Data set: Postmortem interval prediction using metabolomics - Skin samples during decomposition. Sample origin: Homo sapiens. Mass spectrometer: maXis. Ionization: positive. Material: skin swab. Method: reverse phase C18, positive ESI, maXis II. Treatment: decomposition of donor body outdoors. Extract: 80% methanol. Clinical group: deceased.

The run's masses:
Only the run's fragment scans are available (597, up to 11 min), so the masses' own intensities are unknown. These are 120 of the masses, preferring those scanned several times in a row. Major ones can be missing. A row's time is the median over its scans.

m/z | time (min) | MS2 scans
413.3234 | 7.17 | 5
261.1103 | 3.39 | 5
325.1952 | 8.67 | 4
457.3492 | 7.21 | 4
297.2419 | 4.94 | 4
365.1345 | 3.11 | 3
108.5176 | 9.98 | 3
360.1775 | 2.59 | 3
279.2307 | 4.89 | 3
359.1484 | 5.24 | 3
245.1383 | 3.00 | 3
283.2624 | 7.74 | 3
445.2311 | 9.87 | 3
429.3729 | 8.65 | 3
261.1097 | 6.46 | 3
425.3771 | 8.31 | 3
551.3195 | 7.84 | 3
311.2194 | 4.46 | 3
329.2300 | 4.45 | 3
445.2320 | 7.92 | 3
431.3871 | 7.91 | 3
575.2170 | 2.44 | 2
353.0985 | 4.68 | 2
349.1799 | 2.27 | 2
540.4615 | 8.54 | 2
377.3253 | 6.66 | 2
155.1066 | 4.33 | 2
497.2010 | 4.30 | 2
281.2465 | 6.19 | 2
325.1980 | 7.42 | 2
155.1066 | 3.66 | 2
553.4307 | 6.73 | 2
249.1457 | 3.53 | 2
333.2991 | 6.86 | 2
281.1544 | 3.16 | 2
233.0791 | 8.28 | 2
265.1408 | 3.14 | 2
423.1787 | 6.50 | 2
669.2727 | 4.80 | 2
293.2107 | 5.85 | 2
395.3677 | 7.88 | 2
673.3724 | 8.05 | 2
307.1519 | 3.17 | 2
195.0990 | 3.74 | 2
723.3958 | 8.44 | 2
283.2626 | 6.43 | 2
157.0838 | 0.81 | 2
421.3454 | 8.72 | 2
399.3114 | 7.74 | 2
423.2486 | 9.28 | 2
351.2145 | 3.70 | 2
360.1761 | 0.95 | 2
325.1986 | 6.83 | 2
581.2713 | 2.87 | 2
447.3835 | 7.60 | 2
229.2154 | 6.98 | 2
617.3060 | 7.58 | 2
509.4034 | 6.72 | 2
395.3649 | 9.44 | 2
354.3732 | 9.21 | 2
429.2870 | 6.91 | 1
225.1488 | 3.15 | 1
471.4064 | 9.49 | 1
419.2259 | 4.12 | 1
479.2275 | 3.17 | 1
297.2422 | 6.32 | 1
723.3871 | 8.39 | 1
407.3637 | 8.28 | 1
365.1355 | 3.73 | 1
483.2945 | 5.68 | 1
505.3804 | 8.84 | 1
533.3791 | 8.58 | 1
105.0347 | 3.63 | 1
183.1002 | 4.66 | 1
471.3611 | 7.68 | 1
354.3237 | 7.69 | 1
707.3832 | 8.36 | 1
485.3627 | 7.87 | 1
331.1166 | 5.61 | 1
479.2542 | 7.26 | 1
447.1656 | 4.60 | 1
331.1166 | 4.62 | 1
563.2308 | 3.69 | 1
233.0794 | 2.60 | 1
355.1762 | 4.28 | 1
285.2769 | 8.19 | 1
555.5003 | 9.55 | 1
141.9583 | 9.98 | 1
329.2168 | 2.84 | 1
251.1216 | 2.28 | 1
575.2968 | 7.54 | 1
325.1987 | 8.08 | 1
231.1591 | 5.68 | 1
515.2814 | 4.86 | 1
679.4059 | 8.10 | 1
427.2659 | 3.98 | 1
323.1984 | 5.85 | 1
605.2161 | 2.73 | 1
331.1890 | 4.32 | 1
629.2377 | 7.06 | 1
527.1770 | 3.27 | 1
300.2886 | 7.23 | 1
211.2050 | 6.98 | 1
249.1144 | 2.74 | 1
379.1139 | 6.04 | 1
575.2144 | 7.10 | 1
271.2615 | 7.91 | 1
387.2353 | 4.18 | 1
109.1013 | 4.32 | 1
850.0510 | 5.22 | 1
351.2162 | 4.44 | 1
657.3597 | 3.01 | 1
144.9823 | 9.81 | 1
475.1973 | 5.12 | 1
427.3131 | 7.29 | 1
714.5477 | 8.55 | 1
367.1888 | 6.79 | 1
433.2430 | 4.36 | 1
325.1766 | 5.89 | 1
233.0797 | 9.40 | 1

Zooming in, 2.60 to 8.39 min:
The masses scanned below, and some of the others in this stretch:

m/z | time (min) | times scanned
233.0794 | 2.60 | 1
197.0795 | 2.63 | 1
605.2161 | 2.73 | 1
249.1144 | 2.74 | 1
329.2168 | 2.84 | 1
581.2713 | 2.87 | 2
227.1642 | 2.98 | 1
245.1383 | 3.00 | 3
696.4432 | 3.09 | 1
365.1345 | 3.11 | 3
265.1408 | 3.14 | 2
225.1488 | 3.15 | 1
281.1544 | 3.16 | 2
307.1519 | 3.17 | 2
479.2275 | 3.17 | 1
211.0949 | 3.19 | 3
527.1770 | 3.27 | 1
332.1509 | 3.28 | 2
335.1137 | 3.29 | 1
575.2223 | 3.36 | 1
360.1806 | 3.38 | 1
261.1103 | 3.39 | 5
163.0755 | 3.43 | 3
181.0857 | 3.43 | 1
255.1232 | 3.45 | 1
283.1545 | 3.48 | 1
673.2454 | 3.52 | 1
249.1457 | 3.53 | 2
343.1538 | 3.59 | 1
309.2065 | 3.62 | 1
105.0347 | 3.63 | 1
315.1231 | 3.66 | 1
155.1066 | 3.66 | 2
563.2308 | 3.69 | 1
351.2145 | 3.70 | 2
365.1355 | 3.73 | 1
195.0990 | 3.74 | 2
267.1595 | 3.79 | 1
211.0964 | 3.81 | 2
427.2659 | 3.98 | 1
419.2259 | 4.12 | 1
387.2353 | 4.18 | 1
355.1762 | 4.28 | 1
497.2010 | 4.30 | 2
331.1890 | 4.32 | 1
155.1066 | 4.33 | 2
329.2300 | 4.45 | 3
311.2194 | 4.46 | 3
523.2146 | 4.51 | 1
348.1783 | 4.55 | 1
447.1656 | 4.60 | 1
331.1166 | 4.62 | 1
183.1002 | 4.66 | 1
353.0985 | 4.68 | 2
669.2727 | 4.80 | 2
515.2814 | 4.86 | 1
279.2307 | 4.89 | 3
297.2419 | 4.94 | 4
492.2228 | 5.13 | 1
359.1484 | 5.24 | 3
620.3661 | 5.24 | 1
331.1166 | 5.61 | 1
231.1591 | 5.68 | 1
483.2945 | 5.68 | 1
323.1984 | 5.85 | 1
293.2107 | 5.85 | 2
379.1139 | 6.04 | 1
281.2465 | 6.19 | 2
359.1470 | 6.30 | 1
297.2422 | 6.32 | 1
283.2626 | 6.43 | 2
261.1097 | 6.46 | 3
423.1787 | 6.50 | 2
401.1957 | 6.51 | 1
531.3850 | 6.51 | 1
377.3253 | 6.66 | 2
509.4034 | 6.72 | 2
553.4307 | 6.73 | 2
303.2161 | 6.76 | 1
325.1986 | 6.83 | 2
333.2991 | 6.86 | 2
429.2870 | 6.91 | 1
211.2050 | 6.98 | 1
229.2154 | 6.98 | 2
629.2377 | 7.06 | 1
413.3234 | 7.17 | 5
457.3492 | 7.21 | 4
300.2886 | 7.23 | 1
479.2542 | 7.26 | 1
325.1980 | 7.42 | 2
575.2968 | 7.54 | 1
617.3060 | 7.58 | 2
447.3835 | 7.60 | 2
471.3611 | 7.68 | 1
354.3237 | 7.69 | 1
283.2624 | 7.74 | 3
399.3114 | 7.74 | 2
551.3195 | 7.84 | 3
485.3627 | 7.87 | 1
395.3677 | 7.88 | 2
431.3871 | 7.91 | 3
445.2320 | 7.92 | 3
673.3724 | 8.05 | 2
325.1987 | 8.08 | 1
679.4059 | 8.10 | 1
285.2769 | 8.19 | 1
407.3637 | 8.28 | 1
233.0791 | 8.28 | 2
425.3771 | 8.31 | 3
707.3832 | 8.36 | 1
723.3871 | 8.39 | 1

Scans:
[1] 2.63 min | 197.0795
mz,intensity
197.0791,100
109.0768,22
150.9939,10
Ion formula probably C10H13O4+. This scan alone may not settle the call.

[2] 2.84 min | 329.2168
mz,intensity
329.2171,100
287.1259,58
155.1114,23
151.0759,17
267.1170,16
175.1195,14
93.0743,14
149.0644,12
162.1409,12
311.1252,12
Ion formula probably C15H29N4O4+. This spectrum alone may not be enough to confirm it. Much of the strong signal is not assigned to this ion.

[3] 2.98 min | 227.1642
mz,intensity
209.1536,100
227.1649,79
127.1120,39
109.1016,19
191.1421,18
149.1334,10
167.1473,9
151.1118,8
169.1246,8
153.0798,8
Ion C13H23O3+, likely [M+H]+ of C13H22O3; structure open.
Annotated peaks: 109.1016 C8H13+ | 127.1120 C8H15O+ | 149.1334 C11H17+ (loss of C2H6O3) | 151.1118 C10H15O+ (loss of C3H8O2) | 191.1421 C13H19O+ (loss of 2 H2O) | 209.1536 C13H21O2+ (loss of H2O) | 227.1649 C13H23O3+ precursor

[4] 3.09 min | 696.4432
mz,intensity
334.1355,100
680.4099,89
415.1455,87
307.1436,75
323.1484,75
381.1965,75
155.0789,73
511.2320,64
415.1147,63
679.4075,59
Ion formula probably C30H66NO16+. This scan alone may not settle the call.
Annotated peaks: 323.1484 C17H23O6+ | 334.1355 C10H24NO11+ | 679.4075 C30H63O16+ (loss of NH3) | 680.4099 C29H62NO16+ (loss of CH4)

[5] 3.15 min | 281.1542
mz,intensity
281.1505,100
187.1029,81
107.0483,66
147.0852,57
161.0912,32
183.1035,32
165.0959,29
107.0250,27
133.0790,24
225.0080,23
Ion formula probably C19H21O2+. This scan alone may not settle the call. Much of the strong signal is not assigned to this ion.

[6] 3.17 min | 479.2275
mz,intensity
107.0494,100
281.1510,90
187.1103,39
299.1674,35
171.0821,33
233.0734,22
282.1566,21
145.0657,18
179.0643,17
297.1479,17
Ion C25H35O9+, likely [M+H]+ of C25H34O9; structure open. This scan alone may not settle the call.
Possible structures for C25H34O9 [M+H]+ (probability): OCC1OC(OC(CCc2ccc(O)cc2)CC(O)CCc2ccc(O)cc2)C(O)C(O)C1O 0.15 | OCC1OC(OC(CCc2ccc(O)cc2)C(O)CCCc2ccc(O)cc2)C(O)C(O)C1O 0.03 | something else 0.82
Annotated peaks: 107.0494 C7H7O+ | 145.0657 C10H9O+ | 171.0821 C12H11O+ | 187.1103 C13H15O+ | 281.1510 C19H21O2+ | 297.1479 C19H21O3+

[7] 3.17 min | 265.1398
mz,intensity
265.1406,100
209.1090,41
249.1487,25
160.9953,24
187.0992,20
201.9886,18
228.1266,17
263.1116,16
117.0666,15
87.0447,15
Ion formula probably C15H21O4+. This scan alone may not settle the call. Much of the strong signal is not assigned to this ion.

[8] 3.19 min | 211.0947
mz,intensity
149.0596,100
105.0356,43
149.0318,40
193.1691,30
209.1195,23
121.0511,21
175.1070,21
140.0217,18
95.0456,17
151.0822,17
Ion formula C11H15O4+; adduct and structure open. This scan alone may not settle the call. Much of the strong signal is not assigned to this ion.

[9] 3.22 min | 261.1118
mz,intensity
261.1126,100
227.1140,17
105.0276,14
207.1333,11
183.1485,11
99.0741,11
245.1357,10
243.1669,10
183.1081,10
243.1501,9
Ion formula probably C13H18NaO4+. Another ion of the same compound would help confirm this.

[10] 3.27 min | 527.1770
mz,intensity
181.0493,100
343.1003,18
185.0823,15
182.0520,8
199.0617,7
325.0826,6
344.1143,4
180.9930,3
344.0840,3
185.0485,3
Tentatively COc1cc(C(=O)OCC2OC(Oc3cc(OC)c(OC)c(OC)c3)C(O)C(O)C2O)cc(OC)c1O or a related isomer (C24H30O13, [M+H]+). Likely class: Tannins.
Possible structures for C24H30O13 [M+H]+ (probability): COc1cc(C(=O)OCC2OC(Oc3cc(OC)c(OC)c(OC)c3)C(O)C(O)C2O)cc(OC)c1O 0.12 | COc1cc(OC)c(OC2OC(COC(=O)c3cc(OC)c(O)c(OC)c3)C(O)C(O)C2O)c(OC)c1 (in silico) 0.04 | something else 0.84
Annotated peaks: 181.0493 C9H9O4+ | 185.0823 C9H13O4+ | 199.0617 C9H11O5+ | 343.1003 C15H19O9+

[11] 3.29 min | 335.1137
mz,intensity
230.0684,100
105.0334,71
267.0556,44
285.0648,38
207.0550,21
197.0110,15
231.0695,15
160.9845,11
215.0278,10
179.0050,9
Reads as metal adduct ion.

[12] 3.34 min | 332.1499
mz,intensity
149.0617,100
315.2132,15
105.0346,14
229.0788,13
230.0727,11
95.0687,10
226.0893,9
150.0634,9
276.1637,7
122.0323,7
Ion formula C18H22NO5+; adduct and structure open. This scan alone may not settle the call. Much of the strong signal is not assigned to this ion.

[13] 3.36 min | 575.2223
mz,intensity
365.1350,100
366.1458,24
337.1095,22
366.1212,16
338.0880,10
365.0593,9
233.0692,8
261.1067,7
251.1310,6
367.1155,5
Ion C31H36NaO9+, likely [M+Na]+ of C31H36O9; structure open. This scan alone may not settle the call.
Annotated peaks: 337.1095 C20H17O5+ | 365.0593 C18H14NaO7+

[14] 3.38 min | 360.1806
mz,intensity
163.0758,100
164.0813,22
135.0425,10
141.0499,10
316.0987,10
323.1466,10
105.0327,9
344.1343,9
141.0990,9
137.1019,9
Ion formula probably C20H26NO5+.
Annotated peaks: 105.0327 C7H5O+ | 135.0425 C8H7O2+ | 163.0758 C10H11O2+

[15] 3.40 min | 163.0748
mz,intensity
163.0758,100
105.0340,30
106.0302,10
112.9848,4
Ion C10H11O2+, likely [M+H]+ of C10H10O2; structure open.
Possible structures for C10H10O2 [M+H]+ (probability): Allyl benzoate, C=CCOC(=O)c1ccccc1 0.35 | Benzoylacetone, CC(=O)CC(=O)c1ccccc1 0.10 | 1-(7-methoxycyclohepta-1,3,4,6-tetraen-1-yl)ethanone, COC1=CC=C=CC=C1C(C)=O 0.07 | something else 0.48
Annotated peaks: 105.0340 C7H5O+ (loss of C3H6O) | 163.0758 C10H11O2+ precursor

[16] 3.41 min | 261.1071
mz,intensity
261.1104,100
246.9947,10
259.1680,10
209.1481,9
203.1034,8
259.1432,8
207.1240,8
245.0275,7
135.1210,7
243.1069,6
Ion formula probably C13H18NaO4+. Another ion of the same compound would help confirm this.

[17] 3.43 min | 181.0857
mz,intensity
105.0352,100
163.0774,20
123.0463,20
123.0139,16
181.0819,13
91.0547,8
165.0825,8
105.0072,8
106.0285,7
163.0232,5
Ion C10H13O3+, likely [M+H]+ of C10H12O3; structure open. Likely class: Benzene and substituted derivatives. This scan alone may not settle the call.
Possible structures for C10H12O3 [M+H]+ (probability): 3-hydroxypropyl benzoate, O=C(OCCCO)c1ccccc1 0.39 | 2-hydroxypropyl benzoate, CC(O)COC(=O)c1ccccc1 0.15 | something else 0.46
Annotated peaks: 91.0547 C7H7+ (loss of C3H6O3) | 105.0352 C7H5O+ (loss of C3H8O2)

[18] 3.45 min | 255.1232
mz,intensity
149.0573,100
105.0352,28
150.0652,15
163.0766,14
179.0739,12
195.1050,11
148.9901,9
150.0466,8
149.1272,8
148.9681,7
Ion formula probably C13H19O5+. This scan alone may not settle the call. Much of the strong signal is not assigned to this ion.

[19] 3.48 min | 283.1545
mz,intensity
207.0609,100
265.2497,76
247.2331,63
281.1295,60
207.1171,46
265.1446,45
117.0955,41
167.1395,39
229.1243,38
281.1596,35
Losses from the precursor: H2O to 265.1446, 3 H2O to 229.1243.

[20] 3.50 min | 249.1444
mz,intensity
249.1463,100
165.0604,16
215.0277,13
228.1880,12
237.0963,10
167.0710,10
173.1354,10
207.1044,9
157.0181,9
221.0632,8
Ion formula C13H22NaO3+; adduct and structure open. Another ion of the same compound would help confirm this.

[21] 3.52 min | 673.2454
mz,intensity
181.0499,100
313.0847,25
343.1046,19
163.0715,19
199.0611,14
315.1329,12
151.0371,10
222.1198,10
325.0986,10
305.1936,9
Ion formula probably C32H42NaO14+.
Annotated peaks: 151.0371 C6H8NaO3+ | 163.0715 C8H12NaO2+ | 181.0499 C9H9O4+ | 199.0611 C9H11O5+ | 315.1329 C20H20NaO2+ | 343.1046 C15H19O9+

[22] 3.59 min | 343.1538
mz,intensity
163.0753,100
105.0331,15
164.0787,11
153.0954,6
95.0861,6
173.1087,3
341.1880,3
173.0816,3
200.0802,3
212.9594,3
Tentatively Di(propylene glycol) dibenzoate, CC(COCC(C)OC(=O)c1ccccc1)OC(=O)c1ccccc1 (C20H22O5, [M+H]+). This scan alone may not settle the call.
Possible structures for C20H22O5 [M+H]+ (probability): Di(propylene glycol) dibenzoate, CC(COCC(C)OC(=O)c1ccccc1)OC(=O)c1ccccc1 0.56 | 2-(2-benzoyloxypropoxy)propyl benzoate, CC(COC(=O)c1ccccc1)OCC(C)OC(=O)c1ccccc1 0.04 | something else 0.40
Annotated peaks: 95.0861 C7H11+ | 105.0331 C7H5O+ | 163.0753 C10H11O2+

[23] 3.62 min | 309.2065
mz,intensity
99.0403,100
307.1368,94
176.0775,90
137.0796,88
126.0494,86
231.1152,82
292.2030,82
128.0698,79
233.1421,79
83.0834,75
Ion formula probably C18H29O4+. This scan alone may not settle the call. Much of the strong signal is not assigned to this ion.

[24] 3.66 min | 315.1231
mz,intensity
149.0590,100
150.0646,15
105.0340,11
Likely Diethylene glycol dibenzoate, O=C(OCCOCCOC(=O)c1ccccc1)c1ccccc1 (C18H18O5, [M+H]+).
Possible structures for C18H18O5 [M+H]+ (probability): Diethylene glycol dibenzoate, O=C(OCCOCCOC(=O)c1ccccc1)c1ccccc1 0.88 | something else 0.12
Annotated peaks: 105.0340 C7H5O+ benzoyl | 149.0590 C9H9O2+ (*CCOC(=O)c1ccccc1)

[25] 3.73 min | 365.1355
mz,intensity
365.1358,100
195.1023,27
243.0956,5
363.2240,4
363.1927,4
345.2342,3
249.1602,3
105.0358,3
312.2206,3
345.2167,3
Ion formula probably C20H22NaO5+. Another ion of the same compound would help confirm this.

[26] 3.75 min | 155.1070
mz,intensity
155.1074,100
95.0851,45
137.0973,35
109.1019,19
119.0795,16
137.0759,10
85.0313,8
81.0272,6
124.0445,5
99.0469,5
Ion C9H15O2+, likely [M+H]+ of C9H14O2; structure open.
Possible structures for C9H14O2 [M+H]+ (probability): 1-hydroxy-7,7-dimethylbicyclo[2.2.1]heptan-2-one, CC1(C)C2CCC1(O)C(=O)C2 0.12 | 5-methyl-1-oxaspiro[3.5]nonan-2-one, CC1CCCCC12CC(=O)O2 0.10 | 7-methyloct-7-ene-2,4-dione, C=C(C)CCC(=O)CC(C)=O 0.08 | something else 0.70
Annotated peaks: 95.0851 C7H11+ (loss of C2H4O2) | 109.1019 C8H13+ (loss of CH2O2) | 137.0973 C9H13O+ (loss of H2O) | 155.1074 C9H15O2+ precursor

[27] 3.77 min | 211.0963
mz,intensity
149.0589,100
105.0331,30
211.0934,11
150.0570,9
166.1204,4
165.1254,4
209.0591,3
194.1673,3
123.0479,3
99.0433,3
Likely 2-(2-Hydroxyethoxy)ethyl benzoate, O=C(OCCOCCO)c1ccccc1 (C11H14O4, [M+H]+). Likely class: Benzene and substituted derivatives. This scan alone may not settle the call.
Possible structures for C11H14O4 [M+H]+ (probability): 2-(2-Hydroxyethoxy)ethyl benzoate, O=C(OCCOCCO)c1ccccc1 0.77 | something else 0.23
Annotated peaks: 105.0331 C7H5O+ benzoyl | 149.0589 C9H9O2+ (*CCOC(=O)c1ccccc1)

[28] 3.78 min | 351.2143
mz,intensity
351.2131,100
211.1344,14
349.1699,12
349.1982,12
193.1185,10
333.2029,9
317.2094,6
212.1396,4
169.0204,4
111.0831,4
Ion formula probably C20H31O5+. This scan alone may not settle the call.

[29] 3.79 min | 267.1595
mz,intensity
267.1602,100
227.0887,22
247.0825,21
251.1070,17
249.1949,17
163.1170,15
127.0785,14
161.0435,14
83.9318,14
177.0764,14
Ion formula probably C15H23O4+. This scan alone may not settle the call. Much of the strong signal is not assigned to this ion.

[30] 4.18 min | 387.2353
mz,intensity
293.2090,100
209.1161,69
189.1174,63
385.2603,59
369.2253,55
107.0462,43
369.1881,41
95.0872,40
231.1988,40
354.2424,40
Ion formula probably C20H35O7+. Another ion of the same compound would help confirm this.

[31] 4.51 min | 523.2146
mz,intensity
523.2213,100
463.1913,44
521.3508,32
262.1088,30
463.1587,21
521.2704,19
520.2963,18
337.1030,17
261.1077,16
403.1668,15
Possibly a dimer of the ion at 262.1088. Losses from the precursor: C2H4O2 to 463.1913.

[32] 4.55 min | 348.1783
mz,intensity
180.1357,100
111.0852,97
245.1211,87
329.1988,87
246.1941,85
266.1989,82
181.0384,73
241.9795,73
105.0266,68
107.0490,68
Unassigned.

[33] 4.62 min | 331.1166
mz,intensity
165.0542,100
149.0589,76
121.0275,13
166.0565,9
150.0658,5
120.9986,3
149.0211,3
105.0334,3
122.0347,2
Ion C18H19O6+, likely [M+H]+ of C18H18O6; structure open. Likely class: Benzene and substituted derivatives.
Possible structures for C18H18O6 [M+H]+ (probability): O=C(OCCOCCOC(=O)c1ccc(O)cc1)c1ccccc1 (in silico) 0.15 | O=C(OCCOCCOC(=O)c1ccccc1O)c1ccccc1 (in silico) 0.03 | something else 0.82
Annotated peaks: 121.0275 C7H5O2+ | 149.0589 C9H9O2+ | 165.0542 C9H9O3+

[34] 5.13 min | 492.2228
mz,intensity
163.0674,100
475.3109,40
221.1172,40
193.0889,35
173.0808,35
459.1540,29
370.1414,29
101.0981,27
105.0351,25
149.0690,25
Ion formula probably C25H34NO9+. Another ion of the same compound would help confirm this.

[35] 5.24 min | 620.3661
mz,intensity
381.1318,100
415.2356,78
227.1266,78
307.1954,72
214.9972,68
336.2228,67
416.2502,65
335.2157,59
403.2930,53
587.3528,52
Ion formula C30H54NO12+; adduct and structure open. This scan alone may not settle the call.

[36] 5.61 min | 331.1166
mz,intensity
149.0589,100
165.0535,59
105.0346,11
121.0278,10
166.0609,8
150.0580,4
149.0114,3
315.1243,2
Ion C18H19O6+, likely [M+H]+ of C18H18O6; structure open. Likely class: Benzene and substituted derivatives.
Possible structures for C18H18O6 [M+H]+ (probability): O=C(OCCOCCOC(=O)c1ccc(O)cc1)c1ccccc1 (in silico) 0.15 | O=C(OCCOCCOC(=O)c1ccccc1O)c1ccccc1 (in silico) 0.03 | something else 0.82
Annotated peaks: 105.0346 C7H5O+ | 121.0278 C7H5O2+ | 149.0589 C9H9O2+ | 165.0535 C9H9O3+

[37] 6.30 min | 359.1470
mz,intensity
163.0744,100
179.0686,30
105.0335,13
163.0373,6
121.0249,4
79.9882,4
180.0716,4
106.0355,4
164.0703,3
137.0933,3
Ion C20H23O6+, likely [M+H]+ of C20H22O6; structure open. Likely class: Benzene and substituted derivatives.
Annotated peaks: 105.0335 C7H5O+ | 163.0373 C9H7O3+ | 163.0744 C10H11O2+ | 179.0686 C10H11O3+

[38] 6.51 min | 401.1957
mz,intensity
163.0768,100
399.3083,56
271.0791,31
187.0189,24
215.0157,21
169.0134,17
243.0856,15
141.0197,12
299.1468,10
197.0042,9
Ion C23H29O6+, likely [M+H]+ of C23H28O6; structure open. This scan alone may not settle the call.
Possible structures for C23H28O6 [M+H]+ (probability): 2-[2-(2-benzoyloxypropoxy)propoxy]propyl benzoate, CC(COC(=O)c1ccccc1)OCC(C)OCC(C)OC(=O)c1ccccc1 0.11 | something else 0.89
Annotated peaks: 141.0197 C6H5O4+ | 163.0768 C10H11O2+ | 169.0134 C7H5O5+ | 243.0856 C11H15O6+ | 299.1468 C15H23O6+

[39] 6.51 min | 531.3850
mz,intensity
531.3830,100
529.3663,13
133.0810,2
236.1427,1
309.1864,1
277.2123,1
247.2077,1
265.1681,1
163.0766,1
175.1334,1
Ion formula probably C27H56NaO8+. Another ion of the same compound would help confirm this.

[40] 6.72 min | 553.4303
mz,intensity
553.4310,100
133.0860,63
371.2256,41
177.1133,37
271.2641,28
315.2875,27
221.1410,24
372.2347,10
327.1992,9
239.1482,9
Ion C29H61O9+, likely [M+H]+ of C29H60O9; structure open. Likely class: Organooxygen compounds.
Possible structures for C29H60O9 [M+H]+ (probability): CCCCCCCCCCCCCOCCOCCOCCOCCOCCOCCOCCOCCO 0.36 | CC(C)CCCCCCCCCCOCCOCCOCCOCCOCCOCCOCCOCCO 0.05 | something else 0.59
Annotated peaks: 133.0860 C6H13O3+ | 177.1133 C8H17O4+ | 239.1482 C10H23O6+ | 271.2641 C17H35O2+ | 315.2875 C19H39O3+ | 327.1992 C14H31O8+ | 371.2256 C16H35O9+ | 553.4310 C29H61O9+ precursor

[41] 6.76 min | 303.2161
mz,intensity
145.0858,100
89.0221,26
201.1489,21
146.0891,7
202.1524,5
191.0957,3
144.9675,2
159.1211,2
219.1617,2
Ion C16H31O5+, likely [M+H]+ of C16H30O5; structure open. Likely class: Fatty Acyls.
Possible structures for C16H30O5 [M+H]+ (probability): dibutyl 2-butoxybutanedioate, CCCCOC(=O)CC(OCCCC)C(=O)OCCCC 0.50 | bis(2-methylpropyl) 2-(2-methylpropoxy)butanedioate, CC(C)COC(=O)CC(OCC(C)C)C(=O)OCC(C)C 0.15 | something else 0.35
Annotated peaks: 89.0221 C3H5O3+ | 145.0858 C7H13O3+ | 201.1489 C11H21O3+

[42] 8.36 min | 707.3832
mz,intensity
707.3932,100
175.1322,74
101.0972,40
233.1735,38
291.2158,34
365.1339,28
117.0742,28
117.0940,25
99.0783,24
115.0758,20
Formula only (level 4): C40H47FN8O3, [M+H]+.
Annotated peaks: 101.0972 C6H13O+ | 115.0758 C6H11O2+ | 233.1735 C8H21N6O2+

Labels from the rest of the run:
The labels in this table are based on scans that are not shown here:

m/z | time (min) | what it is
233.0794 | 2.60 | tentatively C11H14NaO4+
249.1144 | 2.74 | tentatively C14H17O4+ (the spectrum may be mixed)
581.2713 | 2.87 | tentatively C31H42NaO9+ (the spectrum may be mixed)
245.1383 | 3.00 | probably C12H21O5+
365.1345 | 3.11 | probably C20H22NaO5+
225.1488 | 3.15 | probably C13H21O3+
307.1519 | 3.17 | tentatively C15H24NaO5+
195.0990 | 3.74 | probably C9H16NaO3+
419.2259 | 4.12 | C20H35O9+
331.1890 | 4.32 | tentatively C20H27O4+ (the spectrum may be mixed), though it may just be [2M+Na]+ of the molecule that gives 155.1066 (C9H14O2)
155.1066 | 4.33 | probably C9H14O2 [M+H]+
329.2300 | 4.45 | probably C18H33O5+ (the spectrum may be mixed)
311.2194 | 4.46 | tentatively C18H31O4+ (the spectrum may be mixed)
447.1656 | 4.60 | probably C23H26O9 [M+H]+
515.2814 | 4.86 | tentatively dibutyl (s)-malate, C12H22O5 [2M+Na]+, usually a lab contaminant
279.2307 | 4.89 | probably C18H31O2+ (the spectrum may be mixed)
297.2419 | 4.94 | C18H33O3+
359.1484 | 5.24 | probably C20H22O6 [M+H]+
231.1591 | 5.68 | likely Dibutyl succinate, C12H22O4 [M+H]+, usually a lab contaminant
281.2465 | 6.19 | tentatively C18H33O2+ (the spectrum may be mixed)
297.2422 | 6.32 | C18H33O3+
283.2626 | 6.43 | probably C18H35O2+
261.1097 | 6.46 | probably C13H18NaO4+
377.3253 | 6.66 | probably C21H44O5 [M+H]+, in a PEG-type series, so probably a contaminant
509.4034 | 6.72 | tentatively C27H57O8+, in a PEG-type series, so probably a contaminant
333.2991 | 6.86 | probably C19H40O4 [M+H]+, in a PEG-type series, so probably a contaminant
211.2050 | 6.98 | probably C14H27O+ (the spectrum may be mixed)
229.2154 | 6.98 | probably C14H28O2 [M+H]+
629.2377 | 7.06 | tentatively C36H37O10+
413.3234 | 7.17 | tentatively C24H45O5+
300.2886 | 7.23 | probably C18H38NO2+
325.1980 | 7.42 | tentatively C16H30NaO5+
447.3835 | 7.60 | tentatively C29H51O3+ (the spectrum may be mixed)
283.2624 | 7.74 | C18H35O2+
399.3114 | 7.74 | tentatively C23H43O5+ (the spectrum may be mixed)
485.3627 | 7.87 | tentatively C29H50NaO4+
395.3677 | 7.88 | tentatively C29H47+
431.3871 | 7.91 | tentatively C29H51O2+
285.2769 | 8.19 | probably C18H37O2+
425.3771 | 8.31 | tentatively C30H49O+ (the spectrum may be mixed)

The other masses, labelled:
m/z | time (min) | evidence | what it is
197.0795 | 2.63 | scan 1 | tentatively C10H13O4+
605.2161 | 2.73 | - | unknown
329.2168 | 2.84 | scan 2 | tentatively C15H29N4O4+ (the spectrum may be mixed)
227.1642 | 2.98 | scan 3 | probably C13H22O3 [M+H]+
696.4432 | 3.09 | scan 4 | tentatively C30H66NO16+
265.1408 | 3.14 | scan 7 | tentatively C15H21O4+ (the spectrum may be mixed)
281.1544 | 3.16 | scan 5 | tentatively C19H21O2+ (the spectrum may be mixed)
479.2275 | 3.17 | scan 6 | probably C25H34O9 [M+H]+
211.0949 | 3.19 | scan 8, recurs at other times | probably C11H15O4+ (the spectrum may be mixed) (perhaps background, or a peak's tail)
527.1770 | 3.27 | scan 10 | tentatively COc1cc(C(=O)OCC2OC(Oc3cc(OC)c(OC)c(OC)c3)C(O)C(O)C2O)cc(OC)c1O or an isomer, C24H30O13 [M+H]+
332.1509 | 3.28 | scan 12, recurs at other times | probably C18H22NO5+ (the spectrum may be mixed) (perhaps background, or a peak's tail)
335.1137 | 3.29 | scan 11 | probably a metal adduct ion
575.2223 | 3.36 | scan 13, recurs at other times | probably C31H36O9 [M+Na]+ (perhaps background, or a peak's tail)
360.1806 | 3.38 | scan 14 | tentatively C20H26NO5+
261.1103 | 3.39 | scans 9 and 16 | tentatively C13H18NaO4+
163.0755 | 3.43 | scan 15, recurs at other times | probably C10H10O2 [M+H]+ (perhaps background, or a peak's tail)
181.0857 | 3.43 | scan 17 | probably C10H12O3 [M+H]+
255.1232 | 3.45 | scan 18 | tentatively C13H19O5+ (the spectrum may be mixed)
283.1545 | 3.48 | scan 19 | unknown
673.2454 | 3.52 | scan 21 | tentatively C32H42NaO14+
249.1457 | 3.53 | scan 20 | probably C13H22NaO3+
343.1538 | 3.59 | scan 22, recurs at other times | tentatively Di(propylene glycol) dibenzoate, C20H22O5 [M+H]+, usually a lab contaminant (perhaps background, or a peak's tail)
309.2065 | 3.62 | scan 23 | tentatively C18H29O4+ (the spectrum may be mixed)
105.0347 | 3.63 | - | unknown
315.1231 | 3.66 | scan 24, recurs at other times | likely Diethylene glycol dibenzoate, C18H18O5 [M+H]+, usually a lab contaminant (perhaps background, or a peak's tail)
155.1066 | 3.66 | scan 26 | probably C9H14O2 [M+H]+
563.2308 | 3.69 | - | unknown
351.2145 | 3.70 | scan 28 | tentatively C20H31O5+
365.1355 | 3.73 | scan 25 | tentatively C20H22NaO5+
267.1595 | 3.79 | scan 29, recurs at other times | tentatively C15H23O4+ (the spectrum may be mixed) (perhaps background, or a peak's tail)
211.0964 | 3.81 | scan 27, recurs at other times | likely 2-(2-Hydroxyethoxy)ethyl benzoate, C11H14O4 [M+H]+, usually a lab contaminant (perhaps background, or a peak's tail)
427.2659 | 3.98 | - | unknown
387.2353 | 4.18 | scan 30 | tentatively C20H35O7+
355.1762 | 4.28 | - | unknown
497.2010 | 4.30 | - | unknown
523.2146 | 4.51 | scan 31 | unknown
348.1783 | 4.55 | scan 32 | unknown
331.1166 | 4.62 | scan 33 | probably C18H18O6 [M+H]+
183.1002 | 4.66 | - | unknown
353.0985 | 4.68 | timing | probably [M+Na]+ of the molecule that gives 331.1166 (C18H18O6)
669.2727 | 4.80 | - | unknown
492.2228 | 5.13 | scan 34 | tentatively C25H34NO9+
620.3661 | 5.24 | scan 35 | probably C30H54NO12+
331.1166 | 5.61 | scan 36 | probably C18H18O6 [M+H]+
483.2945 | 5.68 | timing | probably [2M+Na]+ of the molecule that gives 231.1591 (likely Dibutyl succinate), usually a lab contaminant
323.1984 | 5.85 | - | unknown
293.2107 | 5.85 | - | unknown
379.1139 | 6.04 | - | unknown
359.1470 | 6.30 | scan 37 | probably C20H22O6 [M+H]+
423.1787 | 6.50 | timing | probably [M+Na]+ of the molecule that gives 401.1957 (C23H28O6)
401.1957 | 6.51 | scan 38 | probably C23H28O6 [M+H]+
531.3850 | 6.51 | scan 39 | tentatively C27H56NaO8+
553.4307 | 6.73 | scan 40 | probably C29H60O9 [M+H]+, in a PEG-type series, so probably a contaminant
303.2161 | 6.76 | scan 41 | probably C16H30O5 [M+H]+
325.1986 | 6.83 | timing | probably [M+Na]+ of the molecule that gives 303.2161 (C16H30O5)
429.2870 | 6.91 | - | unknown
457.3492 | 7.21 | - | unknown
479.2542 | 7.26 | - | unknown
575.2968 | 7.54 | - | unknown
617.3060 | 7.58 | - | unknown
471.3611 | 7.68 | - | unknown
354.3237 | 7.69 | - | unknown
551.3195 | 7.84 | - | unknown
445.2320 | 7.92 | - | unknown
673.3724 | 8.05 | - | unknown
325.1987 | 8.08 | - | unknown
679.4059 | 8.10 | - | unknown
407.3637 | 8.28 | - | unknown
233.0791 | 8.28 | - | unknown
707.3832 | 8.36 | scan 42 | probably C40H47FN8O3 [M+H]+
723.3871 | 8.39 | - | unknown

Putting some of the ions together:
- At 4.62 min, 2 masses probably come from one molecule, C18H18O6: 331.1166 [M+H]+ and 353.0985 [M+Na]+.
- At 5.68 min, 2 masses probably come from one molecule, likely Dibutyl succinate (C12H22O4), usually a lab contaminant: 231.1591 [M+H]+ and 483.2945 [2M+Na]+.
- At 6.51 min, 2 masses probably come from one molecule, C23H28O6: 401.1957 [M+H]+ and 423.1787 [M+Na]+.
- At 6.76 min, 2 masses probably come from one molecule, C16H30O5: 303.2161 [M+H]+ and 325.1986 [M+Na]+.